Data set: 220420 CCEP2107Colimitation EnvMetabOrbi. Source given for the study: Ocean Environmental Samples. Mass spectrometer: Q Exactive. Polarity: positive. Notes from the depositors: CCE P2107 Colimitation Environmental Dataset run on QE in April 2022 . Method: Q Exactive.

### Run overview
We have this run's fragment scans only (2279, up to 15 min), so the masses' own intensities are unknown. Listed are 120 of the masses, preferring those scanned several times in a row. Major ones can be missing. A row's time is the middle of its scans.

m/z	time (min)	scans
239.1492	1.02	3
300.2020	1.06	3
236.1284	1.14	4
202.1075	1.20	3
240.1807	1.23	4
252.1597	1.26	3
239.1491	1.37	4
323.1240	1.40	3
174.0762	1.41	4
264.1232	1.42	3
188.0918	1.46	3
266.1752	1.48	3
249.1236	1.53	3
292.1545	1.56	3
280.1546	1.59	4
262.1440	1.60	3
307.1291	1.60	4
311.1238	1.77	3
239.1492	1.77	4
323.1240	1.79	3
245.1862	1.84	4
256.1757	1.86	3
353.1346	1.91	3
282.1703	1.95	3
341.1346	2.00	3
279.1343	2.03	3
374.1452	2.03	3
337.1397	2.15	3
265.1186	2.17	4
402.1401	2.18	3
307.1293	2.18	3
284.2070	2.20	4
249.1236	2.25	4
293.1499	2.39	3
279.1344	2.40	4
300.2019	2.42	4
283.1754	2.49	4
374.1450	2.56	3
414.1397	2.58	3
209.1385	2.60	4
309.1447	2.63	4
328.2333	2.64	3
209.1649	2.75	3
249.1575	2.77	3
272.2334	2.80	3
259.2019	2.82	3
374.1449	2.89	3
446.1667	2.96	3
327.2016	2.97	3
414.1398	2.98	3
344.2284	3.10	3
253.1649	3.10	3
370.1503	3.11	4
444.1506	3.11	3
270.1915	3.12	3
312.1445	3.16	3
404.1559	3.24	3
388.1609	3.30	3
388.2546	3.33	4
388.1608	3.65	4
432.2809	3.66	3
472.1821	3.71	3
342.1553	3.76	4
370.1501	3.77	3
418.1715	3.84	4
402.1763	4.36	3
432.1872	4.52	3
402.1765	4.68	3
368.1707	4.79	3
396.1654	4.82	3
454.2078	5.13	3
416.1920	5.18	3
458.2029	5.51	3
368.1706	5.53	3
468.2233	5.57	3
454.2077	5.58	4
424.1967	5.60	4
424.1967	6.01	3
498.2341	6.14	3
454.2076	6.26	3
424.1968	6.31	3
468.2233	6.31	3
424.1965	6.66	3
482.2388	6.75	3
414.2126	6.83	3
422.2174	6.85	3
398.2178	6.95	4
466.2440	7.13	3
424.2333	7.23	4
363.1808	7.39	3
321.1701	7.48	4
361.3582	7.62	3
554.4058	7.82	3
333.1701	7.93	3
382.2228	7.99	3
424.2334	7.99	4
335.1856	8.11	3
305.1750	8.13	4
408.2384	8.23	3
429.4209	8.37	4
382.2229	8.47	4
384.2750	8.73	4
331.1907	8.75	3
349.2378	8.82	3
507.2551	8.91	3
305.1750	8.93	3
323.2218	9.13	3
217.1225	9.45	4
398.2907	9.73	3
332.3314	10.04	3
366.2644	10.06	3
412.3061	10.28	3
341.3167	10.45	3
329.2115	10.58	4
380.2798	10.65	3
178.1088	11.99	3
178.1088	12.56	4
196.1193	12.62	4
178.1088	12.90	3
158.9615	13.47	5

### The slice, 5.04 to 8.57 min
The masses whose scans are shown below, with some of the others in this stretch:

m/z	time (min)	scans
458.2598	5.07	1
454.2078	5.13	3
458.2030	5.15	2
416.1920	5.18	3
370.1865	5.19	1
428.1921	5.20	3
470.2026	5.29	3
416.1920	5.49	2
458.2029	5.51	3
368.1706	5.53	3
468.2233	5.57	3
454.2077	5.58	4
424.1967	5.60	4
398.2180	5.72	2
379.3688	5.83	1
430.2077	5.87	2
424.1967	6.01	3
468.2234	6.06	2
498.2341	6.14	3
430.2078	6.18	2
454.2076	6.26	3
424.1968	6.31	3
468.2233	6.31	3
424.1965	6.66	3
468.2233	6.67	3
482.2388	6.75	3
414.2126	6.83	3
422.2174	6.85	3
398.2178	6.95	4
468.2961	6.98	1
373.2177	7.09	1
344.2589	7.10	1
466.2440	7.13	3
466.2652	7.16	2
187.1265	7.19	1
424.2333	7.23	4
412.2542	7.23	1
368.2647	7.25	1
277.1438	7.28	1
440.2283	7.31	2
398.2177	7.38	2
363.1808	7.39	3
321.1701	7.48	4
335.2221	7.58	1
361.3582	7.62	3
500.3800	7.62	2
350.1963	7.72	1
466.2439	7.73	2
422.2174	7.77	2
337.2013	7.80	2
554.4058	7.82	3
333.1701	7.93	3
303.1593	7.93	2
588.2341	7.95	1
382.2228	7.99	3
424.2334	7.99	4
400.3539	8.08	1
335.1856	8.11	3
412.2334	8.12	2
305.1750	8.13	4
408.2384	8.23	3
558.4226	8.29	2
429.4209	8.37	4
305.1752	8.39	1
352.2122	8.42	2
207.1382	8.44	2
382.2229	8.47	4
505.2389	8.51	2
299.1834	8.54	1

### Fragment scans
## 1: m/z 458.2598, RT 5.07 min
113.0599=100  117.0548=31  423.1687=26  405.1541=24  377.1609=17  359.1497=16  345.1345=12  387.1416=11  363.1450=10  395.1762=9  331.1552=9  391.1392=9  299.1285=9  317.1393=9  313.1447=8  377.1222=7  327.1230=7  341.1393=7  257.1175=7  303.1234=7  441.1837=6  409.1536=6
Ion C19H40NO11+, likely [M+NH4]+ of C19H36O11; structure open.
Fragment ions: 113.0599: C6H9O2+; 117.0548: C5H9O3+

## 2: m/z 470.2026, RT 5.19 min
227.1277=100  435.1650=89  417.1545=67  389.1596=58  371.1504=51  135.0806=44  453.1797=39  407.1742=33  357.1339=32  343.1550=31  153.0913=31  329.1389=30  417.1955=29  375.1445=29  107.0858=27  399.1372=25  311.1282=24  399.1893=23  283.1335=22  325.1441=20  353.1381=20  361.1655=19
Ion formula C22H32NO10+; adduct and structure open.
Fragment ions: 107.0858: C8H11+; 135.0806: C9H11O+; 153.0913: C9H13O2+; 227.1277: C12H19O4+; 311.1282: C19H19O4+; 325.1441: C20H21O4+; 329.1389: C19H21O5+; 343.1550: C20H23O5+; 353.1381: C21H21O5+; 357.1339: C20H21O6+; 361.1655: C20H25O6+ (loss of C2H7NO4); 371.1504: C21H23O6+; 375.1445: C20H23O7+; 389.1596: C21H25O7+; 399.1893: C19H29NO8+•; 417.1545: C22H25O8+ (loss of 2 H2O + NH3); 435.1650: C22H27O9+ (loss of H2O + NH3)

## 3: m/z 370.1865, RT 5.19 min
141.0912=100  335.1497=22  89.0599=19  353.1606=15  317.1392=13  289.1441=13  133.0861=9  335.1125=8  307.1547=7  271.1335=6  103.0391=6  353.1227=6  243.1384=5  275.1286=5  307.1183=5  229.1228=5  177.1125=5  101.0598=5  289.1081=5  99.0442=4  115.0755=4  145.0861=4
Ion C18H28NO7+, likely [M+NH4]+ of C18H24O7; structure open.
Fragment ions: 89.0599: C4H9O2+; 99.0442: C5H7O2+; 101.0598: C5H9O2+; 103.0391: C4H7O3+; 115.0755: C6H11O2+; 133.0861: C6H13O3+; 141.0912: C8H13O2+; 177.1125: C8H17O4+ (loss of C10H11NO3); 229.1228: C15H17O2+; 243.1384: C16H19O2+; 271.1335: C17H19O3+; 275.1286: C16H19O4+; 289.1081: C16H17O5+; 289.1441: C17H21O4+; 307.1183: C16H19O6+; 307.1547: C17H23O5+ (loss of CH5NO2); 317.1392: C18H21O5+ (loss of 2 H2O + NH3); 335.1497: C18H23O6+ (loss of H2O + NH3); 353.1606: C18H25O7+ (loss of NH3)

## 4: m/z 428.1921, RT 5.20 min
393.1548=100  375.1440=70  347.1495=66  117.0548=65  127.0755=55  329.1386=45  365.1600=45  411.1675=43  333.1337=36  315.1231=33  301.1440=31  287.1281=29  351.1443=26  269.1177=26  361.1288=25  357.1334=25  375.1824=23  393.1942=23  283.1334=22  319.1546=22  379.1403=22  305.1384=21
Ion C20H30NO9+, likely [M+NH4]+ of C20H26O9; structure open.
Fragment ions: 117.0548: C5H9O3+; 127.0755: C7H11O2+; 269.1177: C17H17O3+; 283.1334: C18H19O3+; 287.1281: C17H19O4+; 301.1440: C18H21O4+; 305.1384: C17H21O5+ (loss of C3H9NO4); 315.1231: C18H19O5+; 319.1546: C18H23O5+ (loss of C2H7NO4); 329.1386: C19H21O5+; 333.1337: C18H21O6+; 347.1495: C19H23O6+; 351.1443: C18H23O7+ (loss of C2H7NO2); 357.1334: C20H21O6+; 361.1288: C19H21O7+; 365.1600: C19H25O7+ (loss of CH5NO2); 375.1440: C20H23O7+ (loss of 2 H2O + NH3); 379.1403: C19H23O8+; 393.1548: C20H25O8+ (loss of H2O + NH3)

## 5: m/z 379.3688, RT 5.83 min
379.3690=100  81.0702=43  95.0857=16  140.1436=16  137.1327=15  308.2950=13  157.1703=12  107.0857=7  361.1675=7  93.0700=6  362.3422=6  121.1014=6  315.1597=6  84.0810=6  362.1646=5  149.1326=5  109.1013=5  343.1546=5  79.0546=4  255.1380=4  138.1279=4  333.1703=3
Ion C24H47N2O+, likely [M+H]+ of C24H46N2O; structure open.
Fragment ions: 79.0546: C6H7+; 81.0702: C6H9+; 84.0810: C5H10N+; 93.0700: C7H9+; 95.0857: C7H11+; 107.0857: C8H11+; 109.1013: C8H13+; 121.1014: C9H13+; 137.1327: C10H17+; 138.1279: C9H16N+; 140.1436: C9H18N+; 149.1326: C11H17+; 157.1703: C9H21N2+; 308.2950: C20H38NO+ (loss of C4H9N); 362.3422: C24H44NO+ (loss of NH3); 379.3690: C24H47N2O+ (precursor)

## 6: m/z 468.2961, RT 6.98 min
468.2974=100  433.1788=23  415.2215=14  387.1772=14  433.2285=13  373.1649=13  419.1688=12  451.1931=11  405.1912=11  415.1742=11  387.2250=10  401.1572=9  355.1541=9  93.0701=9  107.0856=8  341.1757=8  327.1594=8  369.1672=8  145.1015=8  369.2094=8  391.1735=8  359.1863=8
Best ion formula, uncertain: C25H42NO7+. Some main peaks are unassigned, so the spectrum may be mixed.

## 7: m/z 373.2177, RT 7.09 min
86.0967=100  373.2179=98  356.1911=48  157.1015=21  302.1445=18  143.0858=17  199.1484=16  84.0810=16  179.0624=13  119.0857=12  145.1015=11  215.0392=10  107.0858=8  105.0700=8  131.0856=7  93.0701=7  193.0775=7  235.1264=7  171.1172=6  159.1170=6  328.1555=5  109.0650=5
Precursor loses NH3 to 356.1911. Low-mass fragments fit 171.1172 C13H15+, 159.1170 C12H15+, 157.1015 C12H13+, 145.1015 C11H13+, 143.0858 C11H11+, 131.0856 C10H11+, 119.0857 C9H11+, 107.0858 C8H11+, 105.0700 C8H9+, 93.0701 C7H9+, 86.0967 C5H12N+, 84.0810 C5H10N+. Possible markers: 86.0967 (leucine or isoleucine immonium), 84.0810 (lysine or pipecolate immonium).

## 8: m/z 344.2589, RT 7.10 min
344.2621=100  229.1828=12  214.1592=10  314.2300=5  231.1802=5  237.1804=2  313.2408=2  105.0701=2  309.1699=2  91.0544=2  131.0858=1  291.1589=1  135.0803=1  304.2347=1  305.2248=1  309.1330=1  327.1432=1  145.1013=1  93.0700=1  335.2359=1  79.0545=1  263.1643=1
Low-mass fragments fit 145.1013 C11H13+, 135.0803 C9H11O+, 131.0858 C10H11+, 105.0701 C8H9+, 93.0700 C7H9+, 91.0544 C7H7+, 79.0545 C6H7+. Possible markers: 91.0544 (benzyl or tropylium).

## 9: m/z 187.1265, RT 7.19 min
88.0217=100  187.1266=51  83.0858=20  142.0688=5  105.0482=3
[M+H]+ of C9H18N2S, probably 3-cyclohexyl-1,1-dimethylthiourea, CN(C)C(=S)NC1CCCCC1.
Fragment ions: 83.0858: C6H11+ (loss of C3H8N2S); 88.0217: C3H6NS+ (loss of C6H13N); 142.0688: C7H12NS+ (loss of C2H7N); 187.1266: C9H19N2S+ (precursor)
Ranked candidates for C9H18N2S [M+H]+: 3-cyclohexyl-1,1-dimethylthiourea, CN(C)C(=S)NC1CCCCC1: 0.76; none of these: 0.24

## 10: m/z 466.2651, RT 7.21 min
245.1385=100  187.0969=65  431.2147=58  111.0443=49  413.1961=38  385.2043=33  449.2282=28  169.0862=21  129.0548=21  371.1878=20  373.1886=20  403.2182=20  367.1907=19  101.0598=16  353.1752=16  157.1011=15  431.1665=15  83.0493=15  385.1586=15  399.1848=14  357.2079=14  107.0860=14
Ion formula C21H40NO10+; adduct and structure open.
Fragment ions: 83.0493: C5H7O+; 101.0598: C5H9O2+; 107.0860: C8H11+; 111.0443: C6H7O2+; 129.0548: C6H9O3+; 157.1011: C12H13+; 169.0862: C9H13O3+; 187.0969: C9H15O4+; 245.1385: C12H21O5+

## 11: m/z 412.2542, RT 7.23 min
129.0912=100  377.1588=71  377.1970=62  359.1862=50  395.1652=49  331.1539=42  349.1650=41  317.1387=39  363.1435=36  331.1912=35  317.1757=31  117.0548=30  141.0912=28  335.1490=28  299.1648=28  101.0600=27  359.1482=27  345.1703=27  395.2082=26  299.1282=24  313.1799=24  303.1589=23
Ion formula C18H38NO9+; adduct and structure open. A better scan would help confirm this. Some main peaks are unassigned, so the spectrum may be mixed.

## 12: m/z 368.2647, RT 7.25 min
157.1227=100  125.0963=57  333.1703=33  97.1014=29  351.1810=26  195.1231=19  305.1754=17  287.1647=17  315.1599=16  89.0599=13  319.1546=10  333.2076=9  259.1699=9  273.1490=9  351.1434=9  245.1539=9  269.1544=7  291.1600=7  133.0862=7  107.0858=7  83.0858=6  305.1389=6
Ion C17H38NO7+, likely [M+NH4]+ of C17H34O7; structure open. A better scan would help confirm this.
Fragment ions: 83.0858: C6H11+; 89.0599: C4H9O2+; 97.1014: C7H13+; 107.0858: C8H11+; 125.0963: C8H13O+; 133.0862: C6H13O3+; 157.1227: C9H17O2+; 195.1231: C8H19O5+ (loss of C9H19NO2)

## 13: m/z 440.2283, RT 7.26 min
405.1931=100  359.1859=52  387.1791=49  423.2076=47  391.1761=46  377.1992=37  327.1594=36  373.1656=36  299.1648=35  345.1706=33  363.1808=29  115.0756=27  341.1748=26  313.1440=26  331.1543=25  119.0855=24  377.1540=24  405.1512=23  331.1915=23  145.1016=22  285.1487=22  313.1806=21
Ion C22H34NO8+, likely [M+NH4]+ of C22H30O8; structure open.
Fragment ions: 115.0756: C6H11O2+; 119.0855: C9H11+; 145.1016: C11H13+; 299.1648: C19H23O3+; 313.1440: C19H21O4+; 313.1806: C20H25O3+; 327.1594: C20H23O4+; 331.1543: C19H23O5+; 331.1915: C20H27O4+ (loss of C2H7NO4); 341.1748: C21H25O4+; 345.1706: C20H25O5+; 359.1859: C21H27O5+; 363.1808: C20H27O6+ (loss of C2H7NO2); 373.1656: C21H25O6+; 391.1761: C21H27O7+

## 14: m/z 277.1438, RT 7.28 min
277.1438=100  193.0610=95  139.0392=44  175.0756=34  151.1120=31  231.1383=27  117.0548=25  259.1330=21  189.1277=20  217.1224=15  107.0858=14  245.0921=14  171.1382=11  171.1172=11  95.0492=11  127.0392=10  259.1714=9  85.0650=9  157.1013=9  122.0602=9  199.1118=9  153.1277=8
Ion formula C16H21O4+; adduct and structure open. A better scan would help confirm this.
Fragment ions: 85.0650: C5H9O+ (loss of C11H12O3); 95.0492: C6H7O+ (loss of C10H14O3); 107.0858: C8H11+ (loss of C8H10O4); 117.0548: C5H9O3+ (loss of C11H12O); 127.0392: C6H7O3+ (loss of C10H14O); 139.0392: C7H7O3+ (loss of C9H14O); 151.1120: C10H15O+ (loss of C6H6O3); 153.1277: C10H17O+ (loss of C6H4O3); 157.1013: C12H13+ (loss of C4H8O4); 171.1172: C13H15+ (loss of C3H6O4); 175.0756: C11H11O2+ (loss of C5H10O2); 189.1277: C13H17O+ (loss of C3H4O3); 199.1118: C14H15O+ (loss of C2H6O3); 217.1224: C14H17O2+ (loss of C2H4O2); 231.1383: C15H19O2+ (loss of CH2O2); 259.1330: C16H19O3+ (loss of H2O); 277.1438: C16H21O4+ (precursor)

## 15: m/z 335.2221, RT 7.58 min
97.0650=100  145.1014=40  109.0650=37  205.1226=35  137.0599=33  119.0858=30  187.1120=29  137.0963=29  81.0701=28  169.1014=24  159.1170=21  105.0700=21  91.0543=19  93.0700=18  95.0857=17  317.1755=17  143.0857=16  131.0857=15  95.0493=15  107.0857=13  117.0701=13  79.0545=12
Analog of 14 alpha-hydroxytestosterone (CC12CCC(=O)C=C1CCC1C2CCC2(C)C(O)CCC12O); mass difference +30.0106, +CH2O. Ion C20H31O4+, neutral C20H30O4. Treat the relationship as a lead only.
Fragment ions: 79.0545: C6H7+; 81.0701: C6H9+; 91.0543: C7H7+; 93.0700: C7H9+; 95.0857: C7H11+; 97.0650: C6H9O+; 105.0700: C8H9+; 107.0857: C8H11+; 109.0650: C7H9O+; 117.0701: C9H9+; 119.0858: C9H11+; 131.0857: C10H11+; 137.0599: C8H9O2+ (loss of C12H22O2); 137.0963: C9H13O+ (loss of C11H18O3); 143.0857: C11H11+ (loss of C9H20O4); 145.1014: C11H13+ (loss of C9H18O4); 159.1170: C12H15+ (loss of C8H16O4); 169.1014: C13H13+; 187.1120: C13H15O+ (loss of C7H16O3); 205.1226: C13H17O2+ (loss of C7H14O2)

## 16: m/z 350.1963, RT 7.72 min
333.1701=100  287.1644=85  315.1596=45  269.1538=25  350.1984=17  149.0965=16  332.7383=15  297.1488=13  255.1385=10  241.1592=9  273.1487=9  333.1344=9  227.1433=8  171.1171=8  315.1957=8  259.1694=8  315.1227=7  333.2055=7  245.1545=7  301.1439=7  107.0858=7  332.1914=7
Ion C19H28NO5+, likely [M+NH4]+ of C19H24O5; structure open.
Fragment ions: 107.0858: C8H11+; 149.0965: C10H13O+; 171.1171: C13H15+ (loss of C6H13NO5); 227.1433: C16H19O+ (loss of C3H9NO4); 241.1592: C17H21O+ (loss of C2H7NO4); 245.1545: C16H21O2+ (loss of C3H7NO3); 255.1385: C17H19O2+; 259.1694: C17H23O2+ (loss of C2H5NO3); 269.1538: C18H21O2+; 273.1487: C17H21O3+ (loss of C2H7NO2); 287.1644: C18H23O3+ (loss of CH5NO2); 297.1488: C19H21O3+ (loss of 2 H2O + NH3); 301.1439: C18H21O4+; 315.1596: C19H23O4+ (loss of H2O + NH3); 333.1701: C19H25O5+ (loss of NH3); 350.1984: C19H28NO5+ (precursor)

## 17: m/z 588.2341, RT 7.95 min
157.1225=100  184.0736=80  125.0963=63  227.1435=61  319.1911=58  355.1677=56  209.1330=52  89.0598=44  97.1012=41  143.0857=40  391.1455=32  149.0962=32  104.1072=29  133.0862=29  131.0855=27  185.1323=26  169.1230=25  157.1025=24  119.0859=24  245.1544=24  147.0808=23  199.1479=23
Candidate ion formulas, none certain: C23H44NO12P2+ 0.64; C32H34N3O8+ 0.15. If C23H44NO12P2+: fragments: 355.1677 C18H28O5P+, 319.1911 C19H27O4+, 245.1544 C16H21O2+, 227.1435 C16H19O+, 209.1330 C16H17+, 199.1479 C15H19+, 185.1323 C14H17+, 184.0736 C5H15NO4P+, 169.1230 C10H17O2+, 157.1225 C9H17O2+, 149.0962 C10H13O+, 147.0808 C10H11O+, 143.0857 C11H11+, 133.0862 C6H13O3+, 131.0855 C10H11+, 125.0963 C8H13O+, 119.0859 C9H11+, 104.1072 C5H14NO+, 97.1012 C7H13+, 89.0598 C4H9O2+.

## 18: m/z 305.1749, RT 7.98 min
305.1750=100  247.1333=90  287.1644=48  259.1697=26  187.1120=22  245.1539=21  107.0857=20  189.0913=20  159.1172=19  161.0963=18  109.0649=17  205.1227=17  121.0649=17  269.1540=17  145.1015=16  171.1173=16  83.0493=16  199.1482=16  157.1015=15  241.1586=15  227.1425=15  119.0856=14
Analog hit: Dihydroartemisinin | CC1CCC2C(C)C(O)OC3OC4(C)CCC1C32OO4 | [M+H-2H2O]+ | delta +56.0262 | +C3H4O. That gives C18H25O4+. The link is tentative.
Fragment ions: 83.0493: C5H7O+; 107.0857: C8H11+ (loss of C10H14O4); 109.0649: C7H9O+ (loss of C11H16O3); 119.0856: C9H11+ (loss of C9H14O4); 121.0649: C8H9O+ (loss of C10H16O3); 145.1015: C11H13+ (loss of C7H12O4); 157.1015: C12H13+ (loss of C6H12O4); 161.0963: C11H13O+ (loss of C7H12O3); 171.1173: C13H15+ (loss of C5H10O4); 187.1120: C13H15O+ (loss of C5H10O3); 189.0913: C12H13O2+ (loss of C6H12O2); 205.1227: C13H17O2+ (loss of C5H8O2); 227.1425: C16H19O+ (loss of C2H6O3); 241.1586: C17H21O+ (loss of CH2O2 + H2O); 245.1539: C16H21O2+ (loss of C2H4O2); 247.1333: C15H19O3+ (loss of C3H6O); 259.1697: C17H23O2+ (loss of CH2O2); 269.1540: C18H21O2+ (loss of 2 H2O); 287.1644: C18H23O3+ (loss of H2O); 305.1750: C18H25O4+ (precursor)

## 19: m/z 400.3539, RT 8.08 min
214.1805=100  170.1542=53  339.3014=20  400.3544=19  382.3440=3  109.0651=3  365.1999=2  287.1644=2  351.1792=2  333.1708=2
Ion C22H46N3O3+, likely [M+H]+ of C22H45N3O3; structure open. Class: Fatty Acyls.
Fragment ions: 170.1542: C10H20NO+; 214.1805: C12H24NO2+ (loss of C10H22N2O); 339.3014: C20H39N2O2+ (loss of C2H7NO); 400.3544: C22H46N3O3+ (precursor)
Ranked candidates for C22H45N3O3 [M+H]+: CCCCCCCC(=O)NCCN(CCO)CCNC(=O)CCCCCCC: 0.21; CCCCCCCC(=O)NCCNCCN(CCO)C(=O)CCCCCCC (in silico): 0.03; none of these: 0.76

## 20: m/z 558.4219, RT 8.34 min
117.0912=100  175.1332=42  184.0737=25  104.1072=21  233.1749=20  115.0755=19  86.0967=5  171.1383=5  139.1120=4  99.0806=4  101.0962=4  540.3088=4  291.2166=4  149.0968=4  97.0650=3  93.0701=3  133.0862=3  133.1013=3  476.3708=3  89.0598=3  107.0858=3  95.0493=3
Ion formula C27H60NO10+; adduct and structure open. Class: Organooxygen compounds.
Fragment ions: 99.0806: C6H11O+; 101.0962: C6H13O+; 115.0755: C6H11O2+; 117.0912: C6H13O2+; 139.1120: C9H15O+; 171.1383: C10H19O2+; 175.1332: C9H19O3+; 233.1749: C12H25O4+

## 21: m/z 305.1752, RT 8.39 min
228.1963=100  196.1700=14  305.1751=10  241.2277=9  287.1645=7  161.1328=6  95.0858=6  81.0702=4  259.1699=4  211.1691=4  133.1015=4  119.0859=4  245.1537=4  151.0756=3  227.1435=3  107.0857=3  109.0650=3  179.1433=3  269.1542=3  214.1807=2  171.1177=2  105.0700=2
Ion formula C18H25O4+; adduct and structure open. Some main peaks are unassigned, so the spectrum may be mixed.

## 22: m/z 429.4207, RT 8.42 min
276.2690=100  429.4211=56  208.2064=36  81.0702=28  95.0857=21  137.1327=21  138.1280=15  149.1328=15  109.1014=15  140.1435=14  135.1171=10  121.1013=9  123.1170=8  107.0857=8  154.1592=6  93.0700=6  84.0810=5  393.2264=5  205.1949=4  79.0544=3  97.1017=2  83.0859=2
Tentatively CC(C)=CCNCCCCN(CC=C(C)C)CC1C(C)=CCC2C(C)(C)CCCC12C or a related isomer (C29H52N2, [M+H]+).
Fragment ions: 81.0702: C6H9+; 84.0810: C5H10N+; 93.0700: C7H9+; 95.0857: C7H11+; 107.0857: C8H11+; 109.1014: C8H13+; 121.1013: C9H13+; 123.1170: C9H15+; 135.1171: C10H15+; 137.1327: C10H17+; 138.1280: C9H16N+; 140.1435: C9H18N+; 149.1328: C11H17+; 154.1592: C10H20N+; 205.1949: C15H25+; 208.2064: C14H26N+; 276.2690: C19H34N+ (loss of C10H19N); 429.4211: C29H53N2+ (precursor)
Ranked candidates for C29H52N2 [M+H]+: CC(C)=CCNCCCCN(CC=C(C)C)CC1C(C)=CCC2C(C)(C)CCCC12C: 0.19; CC(C)=CCCC(C)=CCCC(C)=CCNCCCCNCC=C(C)CCC=C(C)C (in silico): 0.10; none of these: 0.71

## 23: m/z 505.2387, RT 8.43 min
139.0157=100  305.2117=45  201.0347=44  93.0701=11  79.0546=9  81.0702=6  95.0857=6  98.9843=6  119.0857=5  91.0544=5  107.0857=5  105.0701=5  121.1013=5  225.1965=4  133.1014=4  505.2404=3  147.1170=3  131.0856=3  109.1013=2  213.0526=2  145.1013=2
Low-mass fragments fit 119.0857 C9H11+, 107.0857 C8H11+, 95.0857 C7H11+, 93.0701 C7H9+, 91.0544 C7H7+, 81.0702 C6H9+, 79.0546 C6H7+.

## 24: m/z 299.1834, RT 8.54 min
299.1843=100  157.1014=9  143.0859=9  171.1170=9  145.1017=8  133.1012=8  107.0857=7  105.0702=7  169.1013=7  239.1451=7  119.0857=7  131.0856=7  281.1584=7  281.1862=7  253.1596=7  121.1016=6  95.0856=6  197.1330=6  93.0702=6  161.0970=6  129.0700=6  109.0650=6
Ion C14H28NaO5+, likely [M+Na]+ of C14H28O5; structure open. This ion alone may not settle the call.
Fragment ions: 93.0702: C7H9+; 95.0856: C7H11+; 105.0702: C8H9+; 107.0857: C8H11+; 109.0650: C7H9O+; 119.0857: C9H11+; 121.1016: C9H13+; 129.0700: C10H9+; 131.0856: C10H11+; 133.1012: C10H13+; 143.0859: C11H11+; 145.1017: C11H13+; 157.1014: C12H13+; 161.0970: C11H13O+; 171.1170: C13H15+; 299.1843: C14H28NaO5+ (precursor)

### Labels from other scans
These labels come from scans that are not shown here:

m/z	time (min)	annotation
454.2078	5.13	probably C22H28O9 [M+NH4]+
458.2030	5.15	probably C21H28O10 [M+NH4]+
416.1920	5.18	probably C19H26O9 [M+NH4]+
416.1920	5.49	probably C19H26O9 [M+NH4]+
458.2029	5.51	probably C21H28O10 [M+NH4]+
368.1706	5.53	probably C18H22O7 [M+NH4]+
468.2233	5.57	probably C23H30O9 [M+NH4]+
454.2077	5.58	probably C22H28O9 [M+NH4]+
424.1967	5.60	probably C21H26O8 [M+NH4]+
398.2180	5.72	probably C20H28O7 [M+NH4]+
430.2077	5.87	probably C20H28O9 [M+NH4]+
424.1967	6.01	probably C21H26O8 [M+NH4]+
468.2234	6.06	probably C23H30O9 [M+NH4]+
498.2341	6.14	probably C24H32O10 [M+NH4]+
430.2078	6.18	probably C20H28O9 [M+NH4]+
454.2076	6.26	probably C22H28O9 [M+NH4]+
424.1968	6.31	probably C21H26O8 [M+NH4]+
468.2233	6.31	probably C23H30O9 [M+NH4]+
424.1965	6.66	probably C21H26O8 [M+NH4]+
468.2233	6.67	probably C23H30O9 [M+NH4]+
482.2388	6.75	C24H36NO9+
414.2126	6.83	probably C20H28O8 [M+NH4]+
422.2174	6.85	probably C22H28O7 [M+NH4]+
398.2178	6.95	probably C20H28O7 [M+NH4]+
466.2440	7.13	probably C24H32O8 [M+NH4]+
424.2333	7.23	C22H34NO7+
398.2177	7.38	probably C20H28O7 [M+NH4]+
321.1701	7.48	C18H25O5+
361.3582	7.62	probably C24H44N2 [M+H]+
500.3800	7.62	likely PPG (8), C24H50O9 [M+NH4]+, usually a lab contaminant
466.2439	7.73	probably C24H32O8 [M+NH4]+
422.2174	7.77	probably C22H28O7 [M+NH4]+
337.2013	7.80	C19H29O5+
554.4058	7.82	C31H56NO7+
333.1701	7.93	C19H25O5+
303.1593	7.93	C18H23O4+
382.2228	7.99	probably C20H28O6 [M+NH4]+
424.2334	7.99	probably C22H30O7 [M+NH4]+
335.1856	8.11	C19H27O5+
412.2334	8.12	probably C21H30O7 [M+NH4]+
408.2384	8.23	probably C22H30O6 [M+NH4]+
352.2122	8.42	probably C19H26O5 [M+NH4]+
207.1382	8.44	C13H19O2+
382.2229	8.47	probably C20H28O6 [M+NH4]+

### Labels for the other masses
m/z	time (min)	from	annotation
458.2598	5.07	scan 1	probably C19H36O11 [M+NH4]+
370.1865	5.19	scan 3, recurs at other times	probably C18H24O7 [M+NH4]+ (perhaps background, or a peak's tail)
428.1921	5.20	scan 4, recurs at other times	probably C20H26O9 [M+NH4]+ (perhaps background, or a peak's tail)
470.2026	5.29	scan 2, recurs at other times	C22H32NO10+ (perhaps background, or a peak's tail)
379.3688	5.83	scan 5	probably C24H46N2O [M+H]+
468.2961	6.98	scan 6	tentatively C25H42NO7+ (the spectrum may be mixed)
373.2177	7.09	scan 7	unknown
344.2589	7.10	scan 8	unknown
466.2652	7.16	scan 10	C21H40NO10+
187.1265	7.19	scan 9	likely 3-cyclohexyl-1,1-dimethylthiourea, C9H18N2S [M+H]+
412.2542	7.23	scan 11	probably C18H38NO9+ (the spectrum may be mixed), in a PEG-type series, so probably a contaminant
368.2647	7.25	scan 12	probably C17H34O7 [M+NH4]+
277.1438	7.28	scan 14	probably C16H21O4+
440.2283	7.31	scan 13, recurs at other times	probably C22H30O8 [M+NH4]+ (perhaps background, or a peak's tail)
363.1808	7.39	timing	probably [M+H-H2O]+ of the molecule that gives 398.2177 (C20H28O7)
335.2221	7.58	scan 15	C20H31O4+
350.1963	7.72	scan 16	probably C19H24O5 [M+NH4]+
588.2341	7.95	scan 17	unknown
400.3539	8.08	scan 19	probably C22H45N3O3 [M+H]+
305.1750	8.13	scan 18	C18H25O4+
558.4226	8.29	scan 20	C27H60NO10+
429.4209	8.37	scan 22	tentatively CC(C)=CCNCCCCN(CC=C(C)C)CC1C(C)=CCC2C(C)(C)CCCC12C or an isomer, C29H52N2 [M+H]+
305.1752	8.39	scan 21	probably C18H25O4+ (the spectrum may be mixed)
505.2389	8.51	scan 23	unknown
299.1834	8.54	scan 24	probably C14H28O5 [M+Na]+

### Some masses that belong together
- At 7.38 min, 2 masses probably come from one molecule, C20H28O7: 398.2177 [M+NH4]+ and 363.1808 [M+H-H2O]+.